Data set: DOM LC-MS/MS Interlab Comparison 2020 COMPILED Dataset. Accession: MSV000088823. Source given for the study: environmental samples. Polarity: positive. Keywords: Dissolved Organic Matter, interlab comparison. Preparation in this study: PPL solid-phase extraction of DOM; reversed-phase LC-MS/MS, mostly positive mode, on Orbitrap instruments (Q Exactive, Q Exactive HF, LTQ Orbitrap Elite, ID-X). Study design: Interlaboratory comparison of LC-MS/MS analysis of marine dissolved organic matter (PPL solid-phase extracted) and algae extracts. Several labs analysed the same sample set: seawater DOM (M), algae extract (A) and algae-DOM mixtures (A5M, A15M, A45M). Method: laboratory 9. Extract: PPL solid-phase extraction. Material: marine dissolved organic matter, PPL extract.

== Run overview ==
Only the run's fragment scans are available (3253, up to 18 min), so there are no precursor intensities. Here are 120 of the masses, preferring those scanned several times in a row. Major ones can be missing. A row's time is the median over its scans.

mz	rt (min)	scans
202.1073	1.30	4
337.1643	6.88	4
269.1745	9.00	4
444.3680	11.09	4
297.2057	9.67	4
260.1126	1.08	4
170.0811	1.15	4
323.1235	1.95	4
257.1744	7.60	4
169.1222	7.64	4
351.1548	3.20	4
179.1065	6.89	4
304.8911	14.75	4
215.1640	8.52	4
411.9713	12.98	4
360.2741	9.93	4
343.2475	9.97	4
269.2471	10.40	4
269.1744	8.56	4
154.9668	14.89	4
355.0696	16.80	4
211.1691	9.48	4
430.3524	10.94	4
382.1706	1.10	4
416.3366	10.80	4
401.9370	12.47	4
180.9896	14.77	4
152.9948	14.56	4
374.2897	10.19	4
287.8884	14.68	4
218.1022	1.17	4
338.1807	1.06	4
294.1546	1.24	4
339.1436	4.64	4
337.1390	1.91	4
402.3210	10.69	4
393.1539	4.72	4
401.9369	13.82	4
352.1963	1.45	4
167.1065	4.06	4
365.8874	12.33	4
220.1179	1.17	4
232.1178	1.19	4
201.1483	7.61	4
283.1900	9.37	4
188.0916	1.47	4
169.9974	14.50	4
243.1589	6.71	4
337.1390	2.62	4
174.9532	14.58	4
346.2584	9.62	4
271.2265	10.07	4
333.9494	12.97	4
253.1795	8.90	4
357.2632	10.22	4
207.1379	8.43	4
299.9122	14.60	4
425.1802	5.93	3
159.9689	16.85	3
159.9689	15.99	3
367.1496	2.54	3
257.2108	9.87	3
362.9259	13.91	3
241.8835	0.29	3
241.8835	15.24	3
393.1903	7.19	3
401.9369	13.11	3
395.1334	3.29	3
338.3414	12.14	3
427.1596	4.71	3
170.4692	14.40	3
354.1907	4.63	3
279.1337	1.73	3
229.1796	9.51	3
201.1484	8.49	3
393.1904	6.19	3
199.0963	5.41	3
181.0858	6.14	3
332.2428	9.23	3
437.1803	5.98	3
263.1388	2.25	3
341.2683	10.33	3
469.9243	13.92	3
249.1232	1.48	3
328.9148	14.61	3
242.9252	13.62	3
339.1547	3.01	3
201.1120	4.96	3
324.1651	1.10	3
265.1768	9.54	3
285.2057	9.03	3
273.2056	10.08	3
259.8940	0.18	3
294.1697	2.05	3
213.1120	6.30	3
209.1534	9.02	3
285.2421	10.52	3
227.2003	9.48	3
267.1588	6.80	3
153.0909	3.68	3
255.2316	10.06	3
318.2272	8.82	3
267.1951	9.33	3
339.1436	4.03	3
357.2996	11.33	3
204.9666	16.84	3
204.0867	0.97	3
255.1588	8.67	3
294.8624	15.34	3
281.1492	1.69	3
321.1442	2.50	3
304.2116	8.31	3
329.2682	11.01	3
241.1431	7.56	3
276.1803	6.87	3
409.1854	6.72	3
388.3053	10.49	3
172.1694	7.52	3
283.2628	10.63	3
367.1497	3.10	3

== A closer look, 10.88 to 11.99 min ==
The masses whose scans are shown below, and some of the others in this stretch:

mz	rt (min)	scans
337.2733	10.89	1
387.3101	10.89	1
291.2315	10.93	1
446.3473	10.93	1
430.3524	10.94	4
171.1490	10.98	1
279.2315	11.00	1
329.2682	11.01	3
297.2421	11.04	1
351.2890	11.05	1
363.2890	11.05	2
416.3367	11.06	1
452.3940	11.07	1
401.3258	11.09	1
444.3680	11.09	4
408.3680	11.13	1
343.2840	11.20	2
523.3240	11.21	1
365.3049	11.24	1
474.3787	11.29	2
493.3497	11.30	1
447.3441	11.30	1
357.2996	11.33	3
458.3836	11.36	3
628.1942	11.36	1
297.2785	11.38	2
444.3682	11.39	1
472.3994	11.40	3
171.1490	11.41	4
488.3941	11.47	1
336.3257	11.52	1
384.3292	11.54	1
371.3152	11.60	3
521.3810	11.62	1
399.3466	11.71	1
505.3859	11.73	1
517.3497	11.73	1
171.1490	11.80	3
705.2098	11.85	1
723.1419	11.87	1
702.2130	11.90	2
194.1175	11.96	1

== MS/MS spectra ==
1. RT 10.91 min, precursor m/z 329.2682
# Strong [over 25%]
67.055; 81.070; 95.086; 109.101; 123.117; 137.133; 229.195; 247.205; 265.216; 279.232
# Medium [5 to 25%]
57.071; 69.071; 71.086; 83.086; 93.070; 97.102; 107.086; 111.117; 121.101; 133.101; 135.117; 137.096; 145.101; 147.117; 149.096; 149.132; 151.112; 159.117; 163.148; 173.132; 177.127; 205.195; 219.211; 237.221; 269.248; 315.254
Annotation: Ion C19H37O4+, likely [M+H]+ of C19H36O4; structure open. (p = 0.91).
Peak assignments:
57.071 C4H9+
67.055 C5H7+
69.071 C5H9+
71.086 C5H11+
81.070 C6H9+
83.086 C6H11+
93.070 C7H9+
95.086 C7H11+
97.102 C7H13+
107.086 C8H11+
109.101 C8H13+
111.117 C8H15+
121.101 C9H13+
123.117 C9H15+
133.101 C10H13+
135.117 C10H15+
137.096 C9H13O+
137.133 C10H17+ (C9H20O4 lost)
145.101 C11H13+
147.117 C11H15+
149.096 C10H13O+
149.132 C11H17+
151.112 C10H15O+
159.117 C12H15+
163.148 C12H19+
173.132 C13H17+
177.127 C12H17O+
219.211 C16H27+
229.195 C17H25+
237.221 C16H29O+ (C3H8O3 lost)
269.248 C17H33O2+ (C2H4O2 lost)
279.232 C18H31O2+
315.254 C18H35O4+ (CH2 lost)

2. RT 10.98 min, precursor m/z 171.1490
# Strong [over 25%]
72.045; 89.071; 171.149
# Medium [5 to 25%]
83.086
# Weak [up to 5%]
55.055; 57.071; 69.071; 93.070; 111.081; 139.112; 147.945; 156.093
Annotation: Ion C9H19N2O+, likely [M+H]+ of C9H18N2O; structure open. (p = 0.91).
Structure candidates for C9H18N2O [M+H]+, most likely first:
3-Cyclohexyl-1,1-dimethylurea, CN(C)C(=O)NC1CCCCC1: 0.25
none of these: 0.75
Peak assignments:
55.055 C4H7+ (C5H12N2O lost)
69.071 C5H9+ (C4H10N2O lost)
72.045 C3H6NO+ (C6H13N lost)
83.086 C6H11+ (C3H8N2O lost)
89.071 C3H9N2O+ (C6H10 lost)
171.149 C9H19N2O+ (precursor)

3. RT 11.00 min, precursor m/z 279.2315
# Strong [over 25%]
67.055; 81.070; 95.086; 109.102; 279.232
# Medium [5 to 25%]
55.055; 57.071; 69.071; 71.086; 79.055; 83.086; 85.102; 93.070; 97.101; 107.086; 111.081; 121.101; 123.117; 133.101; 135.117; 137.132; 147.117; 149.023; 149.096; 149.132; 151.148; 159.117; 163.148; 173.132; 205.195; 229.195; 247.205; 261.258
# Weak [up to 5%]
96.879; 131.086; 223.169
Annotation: Ion formula C18H31O2+; adduct and structure open. (p = 1.00). Likely class: Fatty Acyls.
Peak assignments:
55.055 C4H7+
57.071 C4H9+
67.055 C5H7+
69.071 C5H9+
71.086 C5H11+
79.055 C6H7+
81.070 C6H9+ (C12H22O2 lost)
83.086 C6H11+ (C12H20O2 lost)
85.102 C6H13+ (C12H18O2 lost)
93.070 C7H9+ (C11H22O2 lost)
95.086 C7H11+ (C11H20O2 lost)
97.101 C7H13+ (C11H18O2 lost)
107.086 C8H11+ (C10H20O2 lost)
109.102 C8H13+ (C10H18O2 lost)
111.081 C7H11O+ (C11H20O lost)
121.101 C9H13+ (C9H18O2 lost)
123.117 C9H15+ (C9H16O2 lost)
131.086 C10H11+
133.101 C10H13+ (C8H18O2 lost)
135.117 C10H15+ (C8H16O2 lost)
137.132 C10H17+ (C8H14O2 lost)
147.117 C11H15+ (C7H16O2 lost)
149.096 C10H13O+ (C8H18O lost)
149.132 C11H17+ (C7H14O2 lost)
151.148 C11H19+ (C7H12O2 lost)
163.148 C12H19+ (C6H12O2 lost)
205.195 C15H25+ (C3H6O2 lost)
223.169 C14H23O2+ (C4H8 lost)
229.195 C17H25+
279.232 C18H31O2+ (precursor)

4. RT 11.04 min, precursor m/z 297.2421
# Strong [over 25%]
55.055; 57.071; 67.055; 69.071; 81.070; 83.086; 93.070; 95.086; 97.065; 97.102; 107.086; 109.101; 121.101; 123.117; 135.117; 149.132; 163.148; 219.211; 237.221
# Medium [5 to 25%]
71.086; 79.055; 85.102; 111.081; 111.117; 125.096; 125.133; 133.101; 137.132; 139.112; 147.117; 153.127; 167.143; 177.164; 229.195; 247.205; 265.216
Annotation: Ion formula C18H33O3+; adduct and structure open. (p = 1.00).
Peak assignments:
55.055 C4H7+
57.071 C4H9+
67.055 C5H7+
69.071 C5H9+
71.086 C5H11+
79.055 C6H7+
81.070 C6H9+
83.086 C6H11+
85.102 C6H13+
93.070 C7H9+
95.086 C7H11+
97.065 C6H9O+
97.102 C7H13+
107.086 C8H11+ (C10H22O3 lost)
109.101 C8H13+ (C10H20O3 lost)
111.081 C7H11O+ (C11H22O2 lost)
111.117 C8H15+ (C10H18O3 lost)
121.101 C9H13+ (C9H20O3 lost)
123.117 C9H15+ (C9H18O3 lost)
125.096 C8H13O+ (C10H20O2 lost)
125.133 C9H17+ (C9H16O3 lost)
133.101 C10H13+
135.117 C10H15+ (C8H18O3 lost)
137.132 C10H17+ (C8H16O3 lost)
139.112 C9H15O+ (C9H18O2 lost)
147.117 C11H15+
149.132 C11H17+ (C7H16O3 lost)
153.127 C10H17O+ (C8H16O2 lost)
163.148 C12H19+ (C6H14O3 lost)
167.143 C11H19O+ (C7H14O2 lost)
177.164 C13H21+ (C5H12O3 lost)
219.211 C16H27+ (C2H6O3 lost)
229.195 C17H25+
237.221 C16H29O+ (C2H4O2 lost)
247.205 C17H27O+
265.216 C17H29O2+ (CH4O lost)

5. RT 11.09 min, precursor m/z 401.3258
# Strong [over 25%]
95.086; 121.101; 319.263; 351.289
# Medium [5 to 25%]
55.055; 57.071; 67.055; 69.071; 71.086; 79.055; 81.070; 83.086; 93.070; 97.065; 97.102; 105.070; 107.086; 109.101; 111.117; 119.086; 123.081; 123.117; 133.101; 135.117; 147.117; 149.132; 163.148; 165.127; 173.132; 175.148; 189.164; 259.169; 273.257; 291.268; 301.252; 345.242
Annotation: Ion C23H45O5+, likely [M+H]+ of C23H44O5; structure open. (p = 0.99).
Peak assignments:
55.055 C4H7+
57.071 C4H9+
67.055 C5H7+
69.071 C5H9+
71.086 C5H11+
79.055 C6H7+
81.070 C6H9+
83.086 C6H11+
93.070 C7H9+
95.086 C7H11+
97.065 C6H9O+
97.102 C7H13+
105.070 C8H9+
107.086 C8H11+
109.101 C8H13+
111.117 C8H15+
119.086 C9H11+
121.101 C9H13+
123.081 C8H11O+
123.117 C9H15+
133.101 C10H13+
135.117 C10H15+
147.117 C11H15+
149.132 C11H17+
163.148 C12H19+
165.127 C11H17O+
173.132 C13H17+
189.164 C14H21+

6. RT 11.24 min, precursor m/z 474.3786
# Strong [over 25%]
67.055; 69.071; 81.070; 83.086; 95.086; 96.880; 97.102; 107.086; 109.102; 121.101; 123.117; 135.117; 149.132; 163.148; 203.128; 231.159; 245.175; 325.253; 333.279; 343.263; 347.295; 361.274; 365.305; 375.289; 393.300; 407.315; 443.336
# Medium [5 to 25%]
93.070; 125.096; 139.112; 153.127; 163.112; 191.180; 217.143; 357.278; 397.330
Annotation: Ion C26H52NO6+, likely [M+NH4]+ of C26H48O6; structure open. (p = 0.78).
Peak assignments:
67.055 C5H7+
69.071 C5H9+
81.070 C6H9+
83.086 C6H11+
93.070 C7H9+
95.086 C7H11+
97.102 C7H13+
107.086 C8H11+
109.102 C8H13+
121.101 C9H13+
123.117 C9H15+
125.096 C8H13O+
135.117 C10H15+
139.112 C9H15O+
149.132 C11H17+
153.127 C10H17O+
163.112 C11H15O+
163.148 C12H19+
191.180 C14H23+
203.128 C10H19O4+
217.143 C11H21O4+
231.159 C12H23O4+
245.175 C13H25O4+
343.263 C23H35O2+
347.295 C23H39O2+
365.305 C23H41O3+
375.289 C24H39O3+
393.300 C24H41O4+

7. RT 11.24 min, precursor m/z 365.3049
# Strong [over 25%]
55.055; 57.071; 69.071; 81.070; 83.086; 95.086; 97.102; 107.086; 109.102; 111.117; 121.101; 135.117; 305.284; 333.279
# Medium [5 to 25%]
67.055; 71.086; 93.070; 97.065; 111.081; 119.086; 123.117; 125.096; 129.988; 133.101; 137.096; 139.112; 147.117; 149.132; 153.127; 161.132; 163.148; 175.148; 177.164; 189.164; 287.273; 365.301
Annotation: A weak lead: FA 22:2;O2 methyl ester, C23H42O4, [M+H-H2O]+. (p = 0.54).
Peak assignments:
55.055 C4H7+
57.071 C4H9+
67.055 C5H7+
69.071 C5H9+
71.086 C5H11+
81.070 C6H9+
83.086 C6H11+
93.070 C7H9+
95.086 C7H11+
97.065 C6H9O+
97.102 C7H13+
107.086 C8H11+
109.102 C8H13+
111.081 C7H11O+
111.117 C8H15+
119.086 C9H11+
121.101 C9H13+
123.117 C9H15+
125.096 C8H13O+
133.101 C10H13+
135.117 C10H15+
137.096 C9H13O+
139.112 C9H15O+
147.117 C11H15+
149.132 C11H17+
153.127 C10H17O+
161.132 C12H17+
163.148 C12H19+
175.148 C13H19+ (C10H22O3 lost)
177.164 C13H21+ (C10H20O3 lost)
189.164 C14H21+ (C9H20O3 lost)
305.284 C21H37O+ (C2H4O2 lost)

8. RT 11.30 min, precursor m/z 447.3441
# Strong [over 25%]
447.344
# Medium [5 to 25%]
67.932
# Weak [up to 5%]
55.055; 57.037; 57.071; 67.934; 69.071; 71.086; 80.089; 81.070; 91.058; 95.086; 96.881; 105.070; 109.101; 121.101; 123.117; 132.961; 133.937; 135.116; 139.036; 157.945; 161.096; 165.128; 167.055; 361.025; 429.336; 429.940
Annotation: Low-mass fragments fit 109.101 C8H13+, 95.086 C7H11+, 81.070 C6H9+, 71.086 C5H11+. No formula scored well. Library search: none.

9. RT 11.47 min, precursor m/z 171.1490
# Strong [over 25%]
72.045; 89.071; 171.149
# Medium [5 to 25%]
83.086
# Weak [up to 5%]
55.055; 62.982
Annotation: Ion C9H19N2O+, likely [M+H]+ of C9H18N2O; structure open. (p = 0.90).
Structure candidates for C9H18N2O [M+H]+, most likely first:
3-Cyclohexyl-1,1-dimethylurea, CN(C)C(=O)NC1CCCCC1: 0.28
none of these: 0.72
Peak assignments:
55.055 C4H7+ (C5H12N2O lost)
72.045 C3H6NO+ (C6H13N lost)
83.086 C6H11+ (C3H8N2O lost)
89.071 C3H9N2O+ (C6H10 lost)
171.149 C9H19N2O+ (precursor)

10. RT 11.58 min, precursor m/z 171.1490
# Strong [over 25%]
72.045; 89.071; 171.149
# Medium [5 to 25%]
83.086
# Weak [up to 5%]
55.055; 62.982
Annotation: Ion C9H19N2O+, likely [M+H]+ of C9H18N2O; structure open. (p = 0.90).
Structure candidates for C9H18N2O [M+H]+, most likely first:
3-Cyclohexyl-1,1-dimethylurea, CN(C)C(=O)NC1CCCCC1: 0.28
none of these: 0.72
Peak assignments:
55.055 C4H7+ (C5H12N2O lost)
72.045 C3H6NO+ (C6H13N lost)
83.086 C6H11+ (C3H8N2O lost)
89.071 C3H9N2O+ (C6H10 lost)
171.149 C9H19N2O+ (precursor)

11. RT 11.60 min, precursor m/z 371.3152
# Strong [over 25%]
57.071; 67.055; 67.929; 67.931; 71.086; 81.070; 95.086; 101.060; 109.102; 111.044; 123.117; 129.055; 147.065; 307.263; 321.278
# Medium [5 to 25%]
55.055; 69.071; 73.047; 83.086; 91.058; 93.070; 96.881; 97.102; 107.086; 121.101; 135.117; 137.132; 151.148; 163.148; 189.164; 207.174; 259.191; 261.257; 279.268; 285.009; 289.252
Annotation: Ion C22H43O4+, likely [M+H]+ of C22H42O4; structure open. (p = 0.97).
Peak assignments:
55.055 C4H7+
57.071 C4H9+
67.055 C5H7+
69.071 C5H9+
71.086 C5H11+
81.070 C6H9+
83.086 C6H11+
93.070 C7H9+
95.086 C7H11+
97.102 C7H13+
101.060 C5H9O2+
107.086 C8H11+
109.102 C8H13+
111.044 C6H7O2+
121.101 C9H13+
123.117 C9H15+
129.055 C6H9O3+
135.117 C10H15+
137.132 C10H17+
147.065 C6H11O4+
151.148 C11H19+
163.148 C12H19+
189.164 C14H21+
259.191 C14H27O4+ (C8H16 lost)

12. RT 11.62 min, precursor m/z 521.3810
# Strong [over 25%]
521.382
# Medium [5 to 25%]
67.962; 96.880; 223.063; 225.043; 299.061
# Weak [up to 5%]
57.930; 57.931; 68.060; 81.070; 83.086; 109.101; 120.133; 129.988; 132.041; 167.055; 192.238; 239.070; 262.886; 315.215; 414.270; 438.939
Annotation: Low-mass fragments fit 83.086 C6H11+, 81.070 C6H9+. No formula scored well. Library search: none.

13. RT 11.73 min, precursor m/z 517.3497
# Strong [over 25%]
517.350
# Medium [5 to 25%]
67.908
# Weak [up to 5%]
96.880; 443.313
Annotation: Best ion formula, uncertain: C26H54KO7+. This ion alone may not settle the call.

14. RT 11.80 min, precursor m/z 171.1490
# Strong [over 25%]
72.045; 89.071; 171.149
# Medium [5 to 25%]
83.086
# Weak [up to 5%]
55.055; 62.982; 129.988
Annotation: Ion C9H19N2O+, likely [M+H]+ of C9H18N2O; structure open. (p = 0.90).
Structure candidates for C9H18N2O [M+H]+, most likely first:
3-Cyclohexyl-1,1-dimethylurea, CN(C)C(=O)NC1CCCCC1: 0.28
none of these: 0.72
Peak assignments:
55.055 C4H7+ (C5H12N2O lost)
72.045 C3H6NO+ (C6H13N lost)
83.086 C6H11+ (C3H8N2O lost)
89.071 C3H9N2O+ (C6H10 lost)
171.149 C9H19N2O+ (precursor)

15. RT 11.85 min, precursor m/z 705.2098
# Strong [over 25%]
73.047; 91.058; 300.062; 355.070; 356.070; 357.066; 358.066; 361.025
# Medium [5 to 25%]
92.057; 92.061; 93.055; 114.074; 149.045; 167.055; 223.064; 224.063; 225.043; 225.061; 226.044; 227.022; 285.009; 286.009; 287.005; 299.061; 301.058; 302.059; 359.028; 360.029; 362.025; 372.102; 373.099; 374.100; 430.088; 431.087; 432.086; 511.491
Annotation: Low-mass fragments fit 149.045 C5H9O5+, 93.055 C3H9O3+. No formula scored well. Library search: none.

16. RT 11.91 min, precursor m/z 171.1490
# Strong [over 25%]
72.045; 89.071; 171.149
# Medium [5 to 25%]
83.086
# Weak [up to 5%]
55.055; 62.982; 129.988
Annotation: Ion C9H19N2O+, likely [M+H]+ of C9H18N2O; structure open. (p = 0.90).
Structure candidates for C9H18N2O [M+H]+, most likely first:
3-Cyclohexyl-1,1-dimethylurea, CN(C)C(=O)NC1CCCCC1: 0.28
none of these: 0.72
Peak assignments:
55.055 C4H7+ (C5H12N2O lost)
72.045 C3H6NO+ (C6H13N lost)
83.086 C6H11+ (C3H8N2O lost)
89.071 C3H9N2O+ (C6H10 lost)
171.149 C9H19N2O+ (precursor)

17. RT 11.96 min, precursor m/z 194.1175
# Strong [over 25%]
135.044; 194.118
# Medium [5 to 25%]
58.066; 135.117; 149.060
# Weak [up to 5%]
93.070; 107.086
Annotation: Ion formula C11H16NO2+; adduct and structure open. (p = 1.00).
Peak assignments:
58.066 C3H8N+ (C8H8O2 lost)
135.044 C8H7O2+ (C3H9N lost)
135.117 C10H15+ (CHNO2 lost)
149.060 C9H9O2+ (C2H7N lost)
194.118 C11H16NO2+ (precursor)

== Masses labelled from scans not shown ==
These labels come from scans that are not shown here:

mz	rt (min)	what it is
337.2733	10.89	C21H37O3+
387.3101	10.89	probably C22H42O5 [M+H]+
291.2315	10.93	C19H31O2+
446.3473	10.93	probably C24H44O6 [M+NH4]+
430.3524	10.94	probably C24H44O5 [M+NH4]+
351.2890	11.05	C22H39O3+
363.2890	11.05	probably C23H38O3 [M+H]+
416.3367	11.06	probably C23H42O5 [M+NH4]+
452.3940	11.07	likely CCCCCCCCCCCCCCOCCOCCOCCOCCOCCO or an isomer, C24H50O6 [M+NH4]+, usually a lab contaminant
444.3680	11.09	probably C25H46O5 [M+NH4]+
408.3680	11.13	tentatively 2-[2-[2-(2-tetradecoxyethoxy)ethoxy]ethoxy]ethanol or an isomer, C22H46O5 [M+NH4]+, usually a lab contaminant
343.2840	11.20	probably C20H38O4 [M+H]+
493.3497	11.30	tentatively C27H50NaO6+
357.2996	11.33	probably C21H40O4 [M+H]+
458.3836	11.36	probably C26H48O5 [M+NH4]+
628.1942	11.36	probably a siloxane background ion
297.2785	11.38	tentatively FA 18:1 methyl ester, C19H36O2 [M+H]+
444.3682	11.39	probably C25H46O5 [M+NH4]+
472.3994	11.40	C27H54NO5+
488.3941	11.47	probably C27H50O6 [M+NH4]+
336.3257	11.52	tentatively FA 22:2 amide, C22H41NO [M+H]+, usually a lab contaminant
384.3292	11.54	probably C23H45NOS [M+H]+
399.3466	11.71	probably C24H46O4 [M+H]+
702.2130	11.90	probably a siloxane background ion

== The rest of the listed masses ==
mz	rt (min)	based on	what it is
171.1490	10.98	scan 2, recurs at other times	probably C9H18N2O [M+H]+ (perhaps background, or a peak's tail)
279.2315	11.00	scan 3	C18H31O2+
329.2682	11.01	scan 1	probably C19H36O4 [M+H]+
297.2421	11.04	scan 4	C18H33O3+
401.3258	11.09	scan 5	probably C23H44O5 [M+H]+
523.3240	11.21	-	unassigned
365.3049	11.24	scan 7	tentatively FA 22:2;O2 methyl ester, C23H42O4 [M+H-H2O]+
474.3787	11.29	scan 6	probably C26H48O6 [M+NH4]+
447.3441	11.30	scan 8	unassigned
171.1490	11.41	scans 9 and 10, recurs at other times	probably C9H18N2O [M+H]+ (perhaps background, or a peak's tail)
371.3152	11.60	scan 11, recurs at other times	probably C22H42O4 [M+H]+ (perhaps background, or a peak's tail)
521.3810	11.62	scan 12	unassigned
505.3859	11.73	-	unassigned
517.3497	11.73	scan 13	tentatively C26H54KO7+
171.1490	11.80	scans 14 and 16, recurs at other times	probably C9H18N2O [M+H]+ (perhaps background, or a peak's tail)
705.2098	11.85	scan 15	unassigned
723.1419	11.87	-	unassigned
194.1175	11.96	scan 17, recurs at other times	C11H16NO2+ (perhaps background, or a peak's tail)